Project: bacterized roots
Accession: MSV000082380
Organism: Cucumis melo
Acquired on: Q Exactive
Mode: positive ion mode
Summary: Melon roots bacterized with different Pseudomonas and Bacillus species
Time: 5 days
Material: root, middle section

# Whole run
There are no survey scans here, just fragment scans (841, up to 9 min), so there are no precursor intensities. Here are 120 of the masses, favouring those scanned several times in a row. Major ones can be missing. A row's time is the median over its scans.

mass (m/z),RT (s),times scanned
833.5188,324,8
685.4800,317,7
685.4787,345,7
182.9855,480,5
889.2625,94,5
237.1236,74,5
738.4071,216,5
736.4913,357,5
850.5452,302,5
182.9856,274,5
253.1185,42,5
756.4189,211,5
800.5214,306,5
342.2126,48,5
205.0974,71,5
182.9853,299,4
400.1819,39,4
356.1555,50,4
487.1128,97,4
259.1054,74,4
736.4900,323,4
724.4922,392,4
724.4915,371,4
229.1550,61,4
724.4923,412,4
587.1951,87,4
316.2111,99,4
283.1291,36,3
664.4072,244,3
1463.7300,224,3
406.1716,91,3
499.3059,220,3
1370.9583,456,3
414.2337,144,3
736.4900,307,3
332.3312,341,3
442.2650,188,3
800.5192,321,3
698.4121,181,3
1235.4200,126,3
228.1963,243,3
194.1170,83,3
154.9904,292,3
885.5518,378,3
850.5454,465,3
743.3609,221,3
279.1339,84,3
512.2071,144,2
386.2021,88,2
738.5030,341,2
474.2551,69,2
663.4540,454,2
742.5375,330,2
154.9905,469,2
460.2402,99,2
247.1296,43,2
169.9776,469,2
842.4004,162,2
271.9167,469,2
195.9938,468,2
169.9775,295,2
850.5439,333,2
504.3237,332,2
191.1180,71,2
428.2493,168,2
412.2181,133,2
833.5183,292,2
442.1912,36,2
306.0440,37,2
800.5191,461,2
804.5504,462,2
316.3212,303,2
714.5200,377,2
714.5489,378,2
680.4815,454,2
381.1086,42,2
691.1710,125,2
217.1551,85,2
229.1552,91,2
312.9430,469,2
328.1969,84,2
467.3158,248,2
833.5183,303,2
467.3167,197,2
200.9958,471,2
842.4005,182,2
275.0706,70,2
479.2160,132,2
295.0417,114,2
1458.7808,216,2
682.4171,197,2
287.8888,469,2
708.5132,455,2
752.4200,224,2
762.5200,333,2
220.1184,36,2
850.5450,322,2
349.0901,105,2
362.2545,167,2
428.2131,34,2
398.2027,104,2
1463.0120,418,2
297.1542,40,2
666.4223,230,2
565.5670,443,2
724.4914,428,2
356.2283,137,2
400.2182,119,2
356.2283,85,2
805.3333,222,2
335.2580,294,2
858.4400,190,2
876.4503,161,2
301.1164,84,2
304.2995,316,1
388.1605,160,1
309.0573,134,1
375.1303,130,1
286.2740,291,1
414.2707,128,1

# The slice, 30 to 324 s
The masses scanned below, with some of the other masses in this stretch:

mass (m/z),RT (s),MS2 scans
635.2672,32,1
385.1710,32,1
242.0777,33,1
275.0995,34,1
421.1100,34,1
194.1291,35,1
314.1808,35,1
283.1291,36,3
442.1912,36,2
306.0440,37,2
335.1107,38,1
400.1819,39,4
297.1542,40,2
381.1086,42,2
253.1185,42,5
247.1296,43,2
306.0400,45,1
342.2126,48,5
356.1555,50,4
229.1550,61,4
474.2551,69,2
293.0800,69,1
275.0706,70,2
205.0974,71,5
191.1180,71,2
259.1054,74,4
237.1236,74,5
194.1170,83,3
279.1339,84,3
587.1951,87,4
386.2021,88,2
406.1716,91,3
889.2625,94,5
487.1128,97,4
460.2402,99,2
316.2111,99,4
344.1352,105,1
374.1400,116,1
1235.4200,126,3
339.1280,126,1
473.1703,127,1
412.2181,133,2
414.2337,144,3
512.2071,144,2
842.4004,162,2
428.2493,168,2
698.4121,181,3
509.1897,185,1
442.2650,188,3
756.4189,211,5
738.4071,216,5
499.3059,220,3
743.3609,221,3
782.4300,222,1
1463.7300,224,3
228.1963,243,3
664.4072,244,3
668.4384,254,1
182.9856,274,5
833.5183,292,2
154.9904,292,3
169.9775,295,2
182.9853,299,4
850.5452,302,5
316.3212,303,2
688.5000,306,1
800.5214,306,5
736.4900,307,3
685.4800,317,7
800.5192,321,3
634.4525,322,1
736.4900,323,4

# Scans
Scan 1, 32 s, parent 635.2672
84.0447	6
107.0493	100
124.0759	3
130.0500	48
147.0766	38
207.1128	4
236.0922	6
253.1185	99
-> Low-mass fragments fit 147.0766 C5H11N2O3+, 130.0500 C5H8NO3+, 107.0493 C7H7O+, 84.0447 C4H6NO+. Ranked ion formulas (unconfirmed): C27H43N2O15+, score 0.17.

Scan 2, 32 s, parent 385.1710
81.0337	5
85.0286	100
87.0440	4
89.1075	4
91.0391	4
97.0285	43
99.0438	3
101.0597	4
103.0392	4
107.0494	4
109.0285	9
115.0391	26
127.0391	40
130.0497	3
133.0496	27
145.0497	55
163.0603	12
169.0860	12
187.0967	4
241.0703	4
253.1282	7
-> C15H29O11+; most likely C15H28O11 as [M+H]+. No structure assigned. Estimated probability 0.73.
Annotated peaks: 253.1282 = C10H21O7+ (C5H8O4 lost); 187.0967 = C9H15O4+ (C6H14O7 lost); 169.0860 = C9H13O3+; 163.0603 = C6H11O5+; 145.0497 = C6H9O4+; 133.0496 = C5H9O4+; 127.0391 = C6H7O3+; 115.0391 = C5H7O3+; 109.0285 = C6H5O2+; 107.0494 = C7H7O+; 97.0285 = C5H5O2+; 91.0391 = C3H7O3+; 85.0286 = C4H5O2+; 81.0337 = C5H5O+

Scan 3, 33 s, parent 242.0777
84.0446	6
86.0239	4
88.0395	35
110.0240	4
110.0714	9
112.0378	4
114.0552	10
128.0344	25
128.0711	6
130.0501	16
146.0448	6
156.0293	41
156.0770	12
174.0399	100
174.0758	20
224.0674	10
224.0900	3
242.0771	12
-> C9H12N3O5+; most likely C9H11N3O5 as [M+H]+. No structure assigned. Estimated probability 0.85.
Annotated peaks: 242.0771 = C9H12N3O5+ (precursor); 224.0674 = C9H10N3O4+ (H2O lost); 174.0758 = C7H12NO4+ (C2N2O lost); 174.0399 = C6H8NO5+ (C3H4N2 lost); 156.0770 = C6H10N3O2+ (C3H2O3 lost); 156.0293 = C6H6NO4+ (C3H6N2O lost); 146.0448 = C5H8NO4+ (C4H4N2O lost); 130.0501 = C5H8NO3+ (C4H4N2O2 lost); 128.0711 = C6H10NO2+ (C3H2N2O3 lost); 128.0344 = C5H6NO3+ (C4H6N2O2 lost); 114.0552 = C5H8NO2+ (C4H4N2O3 lost); 110.0714 = C5H8N3+ (C4H4O5 lost); 88.0395 = C3H6NO2+ (C6H6N2O3 lost); 86.0239 = C3H4NO2+ (C6H8N2O3 lost); 84.0446 = C4H6NO+ (C5H6N2O4 lost)

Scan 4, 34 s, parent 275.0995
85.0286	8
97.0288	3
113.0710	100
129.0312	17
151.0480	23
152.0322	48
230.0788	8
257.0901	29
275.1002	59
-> Tentative composition C12H16N2NaO4+. Estimated probability 0.54.
Structure candidates for C12H16N2O4 [M+Na]+, most likely first: NC(CCC(=O)NCc1ccccc1O)C(=O)O, p=21%; NC(CCC(=O)NCc1ccc(O)cc1)C(=O)O, p=10%; not listed, p=69%
Annotated peaks: 275.1002 = C12H16N2NaO4+ (precursor); 257.0901 = C12H14N2NaO3+ (H2O lost); 230.0788 = C11H13NNaO3+ (CH3NO lost); 152.0322 = C5H7NNaO3+ (C7H9NO lost); 151.0480 = C5H8N2NaO2+ (C7H8O2 lost); 129.0312 = C7H6NaO+ (C5H10N2O3 lost); 113.0710 = C5H9N2O+ (C7H7NaO3 lost); 85.0286 = C4H5O2+ (C8H11N2NaO2 lost)

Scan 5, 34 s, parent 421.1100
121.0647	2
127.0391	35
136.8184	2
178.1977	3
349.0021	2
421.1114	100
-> C15H26KO11+; most likely C15H26O11 as [M+K]+. No structure assigned. Another ion of the same compound would help confirm this. Estimated probability 0.76.
Annotated peaks: 421.1114 = C15H26KO11+ (precursor); 127.0391 = C6H7O3+; 121.0647 = C8H9O+

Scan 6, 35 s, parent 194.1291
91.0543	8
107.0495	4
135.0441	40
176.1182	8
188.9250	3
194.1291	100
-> Tentative composition C10H16N3O+. This spectrum alone may not be enough to confirm it.

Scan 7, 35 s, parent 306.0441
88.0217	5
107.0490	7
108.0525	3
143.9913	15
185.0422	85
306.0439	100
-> Likely CN(C)C(=S)SC1OC(CO)C(O)C(O)C1O (C9H17NO5S2, [M+Na]+). Estimated probability 0.75.
Structure candidates for C9H17NO5S2 [M+Na]+, most likely first: CN(C)C(=S)SC1OC(CO)C(O)C(O)C1O, p=75%; not listed, p=25%
Annotated peaks: 306.0439 = C9H17NNaO5S2+ (precursor); 143.9913 = C3H7NNaS2+ (C6H10O5 lost); 107.0490 = C7H7O+; 88.0217 = C3H6NS+

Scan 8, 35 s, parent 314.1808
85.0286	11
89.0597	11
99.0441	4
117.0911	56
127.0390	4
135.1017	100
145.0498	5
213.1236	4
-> Tentative composition C12H28NO8+. Estimated probability 0.60.
Annotated peaks: 145.0498 = C6H9O4+; 135.1017 = C6H15O3+ (C6H13NO5 lost); 117.0911 = C6H13O2+ (C6H15NO6 lost); 89.0597 = C4H9O2+; 85.0286 = C4H5O2+

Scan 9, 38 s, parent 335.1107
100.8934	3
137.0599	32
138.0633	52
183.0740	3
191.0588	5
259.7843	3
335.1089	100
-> Tentative composition C12H24KO8+. Another ion of the same compound would help confirm this.

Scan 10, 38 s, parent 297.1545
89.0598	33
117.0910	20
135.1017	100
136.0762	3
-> Tentative composition C12H25O8+. Estimated probability 0.63.
Annotated peaks: 135.1017 = C6H15O3+ (C6H10O5 lost); 117.0910 = C6H13O2+ (C6H12O6 lost); 89.0598 = C4H9O2+

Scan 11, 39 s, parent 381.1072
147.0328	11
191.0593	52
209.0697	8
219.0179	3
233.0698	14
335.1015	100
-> Likely metal adduct ion. This scan alone may not settle the call. Estimated probability 0.69.

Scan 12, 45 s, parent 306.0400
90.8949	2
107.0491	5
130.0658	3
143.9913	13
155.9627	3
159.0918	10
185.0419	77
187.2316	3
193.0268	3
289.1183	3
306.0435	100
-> Not annotated.

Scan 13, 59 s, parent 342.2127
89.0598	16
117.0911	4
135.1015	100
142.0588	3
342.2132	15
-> Ranked ion formulas (unconfirmed): C14H32NO8+, score 0.64. If right, neutral C14H28O8, [M+NH4]+. If C14H32NO8+: fragment formulas: 135.1015 C6H15O3+, 117.0911 C6H13O2+, 89.0598 C4H9O2+.

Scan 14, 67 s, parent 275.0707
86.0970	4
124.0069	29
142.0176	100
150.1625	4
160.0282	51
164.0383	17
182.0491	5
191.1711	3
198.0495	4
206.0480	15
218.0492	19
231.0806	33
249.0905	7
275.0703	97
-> Probably not a sample metabolite as such: calcium adduct ion, CaC12H15N2O3+. Estimated probability 0.83.

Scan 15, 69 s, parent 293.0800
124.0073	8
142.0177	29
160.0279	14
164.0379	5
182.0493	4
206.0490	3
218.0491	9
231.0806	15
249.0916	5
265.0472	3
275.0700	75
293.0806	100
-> Probably not a sample metabolite as such: calcium adduct ion, CaC12H17N2O4+. Estimated probability 0.71.

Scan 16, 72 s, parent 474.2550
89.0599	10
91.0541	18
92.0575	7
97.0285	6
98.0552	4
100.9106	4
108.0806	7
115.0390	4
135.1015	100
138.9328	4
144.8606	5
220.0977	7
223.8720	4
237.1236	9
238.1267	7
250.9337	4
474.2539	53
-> Low-mass fragments fit 135.1015 C6H15O3+, 108.0806 C7H10N+, 97.0285 C5H5O2+, 91.0541 C7H7+, 89.0599 C4H9O2+. Possible markers: 91.0541 (benzyl or tropylium).

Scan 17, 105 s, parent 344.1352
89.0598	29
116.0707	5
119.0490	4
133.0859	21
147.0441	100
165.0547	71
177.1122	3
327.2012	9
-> Likely O=C(O)C=Cc1ccc(OC2OC(CO)C(O)C(O)C2O)cc1 or a close isomer (C15H18O8, [M+NH4]+). Estimated probability 0.75.
Structure candidates for C15H18O8 [M+NH4]+, most likely first: O=C(O)C=Cc1ccc(OC2OC(CO)C(O)C(O)C2O)cc1, p=38%; O=C(C=Cc1ccccc1O)OC1OC(CO)C(O)C(O)C1O, p=10%; Coumaroyl Hexoside, O=C(C=Cc1ccc(O)cc1)OC1OC(CO)C(O)C(O)C1O, p=6%; not listed, p=46%
Annotated peaks: 165.0547 = C9H9O3+ (C6H13NO5 lost); 147.0441 = C9H7O2+ (C6H15NO6 lost); 133.0859 = C6H13O3+; 89.0598 = C4H9O2+

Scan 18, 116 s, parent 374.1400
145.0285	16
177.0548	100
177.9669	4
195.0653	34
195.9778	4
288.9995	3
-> Ranked ion formulas (unconfirmed): C23H20NO4+, score 0.12.

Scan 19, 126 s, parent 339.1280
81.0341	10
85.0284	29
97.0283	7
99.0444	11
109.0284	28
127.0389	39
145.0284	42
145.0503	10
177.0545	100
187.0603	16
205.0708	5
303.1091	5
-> Tentative composition C13H23O10+. This scan alone may not settle the call. Estimated probability 0.67.
Annotated peaks: 205.0708 = C8H13O6+ (C5H10O4 lost); 187.0603 = C8H11O5+ (C5H12O5 lost); 177.0545 = C10H9O3+; 145.0503 = C6H9O4+ (C7H14O6 lost); 145.0284 = C9H5O2+; 127.0389 = C6H7O3+; 109.0284 = C6H5O2+; 99.0444 = C5H7O2+; 97.0283 = C5H5O2+; 85.0284 = C4H5O2+; 81.0341 = C5H5O+

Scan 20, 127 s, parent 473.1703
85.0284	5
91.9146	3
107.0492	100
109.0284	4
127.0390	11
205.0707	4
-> Low-mass fragments fit 127.0390 C6H7O3+, 107.0492 C7H7O+, 85.0284 C4H5O2+. Ranked ion formulas (unconfirmed): C19H29N4O8S+, score 0.13; C27H25N2O6+, score 0.11.

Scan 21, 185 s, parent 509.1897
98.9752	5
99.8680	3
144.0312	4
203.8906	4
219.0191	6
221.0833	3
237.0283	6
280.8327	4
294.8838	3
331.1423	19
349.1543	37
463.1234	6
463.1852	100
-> Losses from the precursor: CH2O2 to 463.1852.

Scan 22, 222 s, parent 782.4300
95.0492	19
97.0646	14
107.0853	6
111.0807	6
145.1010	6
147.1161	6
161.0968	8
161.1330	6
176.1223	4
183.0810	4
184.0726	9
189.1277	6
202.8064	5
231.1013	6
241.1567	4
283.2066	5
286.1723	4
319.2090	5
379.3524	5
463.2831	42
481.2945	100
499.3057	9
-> Low-mass fragments fit 161.1330 C12H17+, 145.1010 C11H13+, 111.0807 C7H11O+, 107.0853 C8H11+, 97.0646 C6H9O+, 95.0492 C6H7O+.

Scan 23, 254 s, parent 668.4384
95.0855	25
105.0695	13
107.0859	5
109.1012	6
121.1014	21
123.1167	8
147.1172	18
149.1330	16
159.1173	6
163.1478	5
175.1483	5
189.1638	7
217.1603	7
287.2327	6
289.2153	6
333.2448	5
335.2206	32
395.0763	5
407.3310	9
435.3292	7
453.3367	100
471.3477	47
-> C36H62NO10+; most likely C36H58O10 as [M+NH4]+. No structure assigned. Estimated probability 0.79.
Annotated peaks: 471.3477 = C30H47O4+ (C6H15NO6 lost); 335.2206 = C20H31O4+; 289.2153 = C19H29O2+; 189.1638 = C14H21+; 175.1483 = C13H19+; 163.1478 = C12H19+; 159.1173 = C12H15+; 149.1330 = C11H17+; 147.1172 = C11H15+; 123.1167 = C9H15+; 121.1014 = C9H13+; 109.1012 = C8H13+; 107.0859 = C8H11+; 105.0695 = C8H9+; 95.0855 = C7H11+

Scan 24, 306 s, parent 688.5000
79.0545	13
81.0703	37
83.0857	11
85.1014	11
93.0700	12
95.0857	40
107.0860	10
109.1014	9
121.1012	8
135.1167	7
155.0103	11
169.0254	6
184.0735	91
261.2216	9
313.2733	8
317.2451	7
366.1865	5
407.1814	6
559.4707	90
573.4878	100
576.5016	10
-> Low-mass fragments fit 135.1167 C10H15+, 121.1012 C9H13+, 109.1014 C8H13+, 107.0860 C8H11+, 95.0857 C7H11+, 93.0700 C7H9+, 85.1014 C6H13+, 83.0857 C6H11+, 81.0703 C6H9+, 79.0545 C6H7+.

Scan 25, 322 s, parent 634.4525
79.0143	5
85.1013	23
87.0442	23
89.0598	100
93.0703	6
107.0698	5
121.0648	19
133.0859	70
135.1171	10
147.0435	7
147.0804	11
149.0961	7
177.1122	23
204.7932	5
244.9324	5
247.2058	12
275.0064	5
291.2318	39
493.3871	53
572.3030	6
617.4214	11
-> Tentatively Nonoxynol-9, CCCCCCCCCc1ccc(OCCOCCOCCOCCOCCOCCOCCOCCOCCO)cc1 (C33H60O10, [M+NH4]+). Estimated probability 0.60. Class: Phenol ethers.
Structure candidates for C33H60O10 [M+NH4]+, most likely first: Nonoxynol-9, CCCCCCCCCc1ccc(OCCOCCOCCOCCOCCOCCOCCOCCOCCO)cc1, p=60%; CCC(C)CCC(CC)c1ccc(OCCOCCOCCOCCOCCOCCOCCOCCOCCO)cc1, p=6%; CCC(C)CC(C)(CC)c1ccc(OCCOCCOCCOCCOCCOCCOCCOCCOCCO)cc1, p=5%; CCCCCCCCCc1ccccc1OCCOCCOCCOCCOCCOCCOCCOCCOCCO, p=3%; not listed, p=26%
Annotated peaks: 493.3871 = C30H53O5+; 291.2318 = C19H31O2+; 247.2058 = C17H27O+; 177.1122 = C8H17O4+; 149.0961 = C10H13O+; 147.0804 = C10H11O+; 147.0435 = C9H7O2+; 135.1171 = C10H15+; 133.0859 = C6H13O3+; 121.0648 = C8H9O+; 107.0698 = C4H11O3+; 93.0703 = C7H9+; 89.0598 = C4H9O2+; 87.0442 = C4H7O2+; 85.1013 = C6H13+

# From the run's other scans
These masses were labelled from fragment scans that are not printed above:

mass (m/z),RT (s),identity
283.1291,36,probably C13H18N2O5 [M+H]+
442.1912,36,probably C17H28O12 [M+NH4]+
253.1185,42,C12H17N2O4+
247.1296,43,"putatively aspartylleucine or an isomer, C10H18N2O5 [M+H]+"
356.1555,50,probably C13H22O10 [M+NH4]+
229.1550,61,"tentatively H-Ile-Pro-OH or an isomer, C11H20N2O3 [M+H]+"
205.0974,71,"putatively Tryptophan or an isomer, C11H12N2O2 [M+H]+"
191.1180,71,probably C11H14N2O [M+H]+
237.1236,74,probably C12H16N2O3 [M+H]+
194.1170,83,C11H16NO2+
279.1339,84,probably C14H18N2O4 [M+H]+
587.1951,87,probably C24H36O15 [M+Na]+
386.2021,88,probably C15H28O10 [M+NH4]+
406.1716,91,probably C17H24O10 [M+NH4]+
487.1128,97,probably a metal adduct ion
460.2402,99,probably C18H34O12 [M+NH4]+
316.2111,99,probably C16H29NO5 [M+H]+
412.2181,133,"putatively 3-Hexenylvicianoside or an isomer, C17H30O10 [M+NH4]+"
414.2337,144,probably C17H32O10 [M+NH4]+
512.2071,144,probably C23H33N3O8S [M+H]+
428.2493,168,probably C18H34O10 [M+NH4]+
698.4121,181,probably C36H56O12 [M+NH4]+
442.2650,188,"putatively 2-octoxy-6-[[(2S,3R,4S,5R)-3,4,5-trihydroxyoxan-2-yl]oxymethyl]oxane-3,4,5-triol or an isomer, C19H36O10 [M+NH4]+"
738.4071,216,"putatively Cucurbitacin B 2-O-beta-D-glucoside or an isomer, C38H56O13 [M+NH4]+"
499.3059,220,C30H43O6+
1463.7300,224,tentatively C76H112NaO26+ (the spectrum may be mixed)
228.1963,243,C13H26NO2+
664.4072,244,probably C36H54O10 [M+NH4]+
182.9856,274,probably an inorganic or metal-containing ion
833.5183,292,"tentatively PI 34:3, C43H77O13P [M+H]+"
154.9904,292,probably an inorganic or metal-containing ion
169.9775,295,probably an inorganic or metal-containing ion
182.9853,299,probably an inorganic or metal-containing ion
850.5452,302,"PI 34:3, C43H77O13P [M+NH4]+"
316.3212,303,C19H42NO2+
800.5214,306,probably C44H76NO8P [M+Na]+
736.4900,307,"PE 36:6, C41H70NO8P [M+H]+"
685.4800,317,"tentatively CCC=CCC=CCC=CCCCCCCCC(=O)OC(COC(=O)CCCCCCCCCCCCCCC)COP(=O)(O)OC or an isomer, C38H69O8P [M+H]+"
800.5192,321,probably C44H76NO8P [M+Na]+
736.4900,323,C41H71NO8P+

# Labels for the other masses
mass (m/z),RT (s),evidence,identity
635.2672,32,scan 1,not assigned
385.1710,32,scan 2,probably C15H28O11 [M+H]+
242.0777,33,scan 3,probably C9H11N3O5 [M+H]+
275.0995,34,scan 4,tentatively C12H16N2NaO4+
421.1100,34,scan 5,probably C15H26O11 [M+K]+
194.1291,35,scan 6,tentatively C10H16N3O+
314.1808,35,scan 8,tentatively C12H28NO8+
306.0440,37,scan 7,"likely CN(C)C(=S)SC1OC(CO)C(O)C(O)C1O, C9H17NO5S2 [M+Na]+"
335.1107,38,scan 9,tentatively C12H24KO8+
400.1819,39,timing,probably [M+NH4]+ of the molecule that gives 421.1100 (C15H26O11)
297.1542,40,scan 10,tentatively C12H25O8+
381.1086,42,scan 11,probably a metal adduct ion
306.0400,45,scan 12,not assigned
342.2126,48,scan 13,not assigned
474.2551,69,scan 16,not assigned
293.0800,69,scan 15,probably a calcium adduct ion
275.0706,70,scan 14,probably a calcium adduct ion
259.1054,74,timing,probably [M+Na]+ of the molecule that gives 237.1236 (C12H16N2O3)
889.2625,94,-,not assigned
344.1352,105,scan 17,"likely O=C(O)C=Cc1ccc(OC2OC(CO)C(O)C(O)C2O)cc1 or an isomer, C15H18O8 [M+NH4]+"
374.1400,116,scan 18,not assigned
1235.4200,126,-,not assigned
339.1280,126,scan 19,tentatively C13H23O10+
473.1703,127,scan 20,not assigned
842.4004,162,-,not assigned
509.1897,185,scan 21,not assigned
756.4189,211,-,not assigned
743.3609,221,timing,probably [M+Na]+ of the molecule that gives 738.4071 (putatively Cucurbitacin B 2-O-beta-D-glucoside or an isomer)
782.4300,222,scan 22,not assigned
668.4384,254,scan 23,probably C36H58O10 [M+NH4]+
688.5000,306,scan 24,not assigned
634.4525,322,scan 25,"tentatively Nonoxynol-9, C33H60O10 [M+NH4]+, usually a lab contaminant"

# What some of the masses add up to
- At 34 s, 2 masses probably come from one molecule, C15H26O11: 421.1100 [M+K]+ and 400.1819 [M+NH4]+.
- At 74 s, 2 masses probably come from one molecule, C12H16N2O3: 237.1236 [M+H]+ and 259.1054 [M+Na]+.
- At 216 s, 2 masses probably come from one molecule, putatively Cucurbitacin B 2-O-beta-D-glucoside or an isomer (C38H56O13): 738.4071 [M+NH4]+ and 743.3609 [M+Na]+.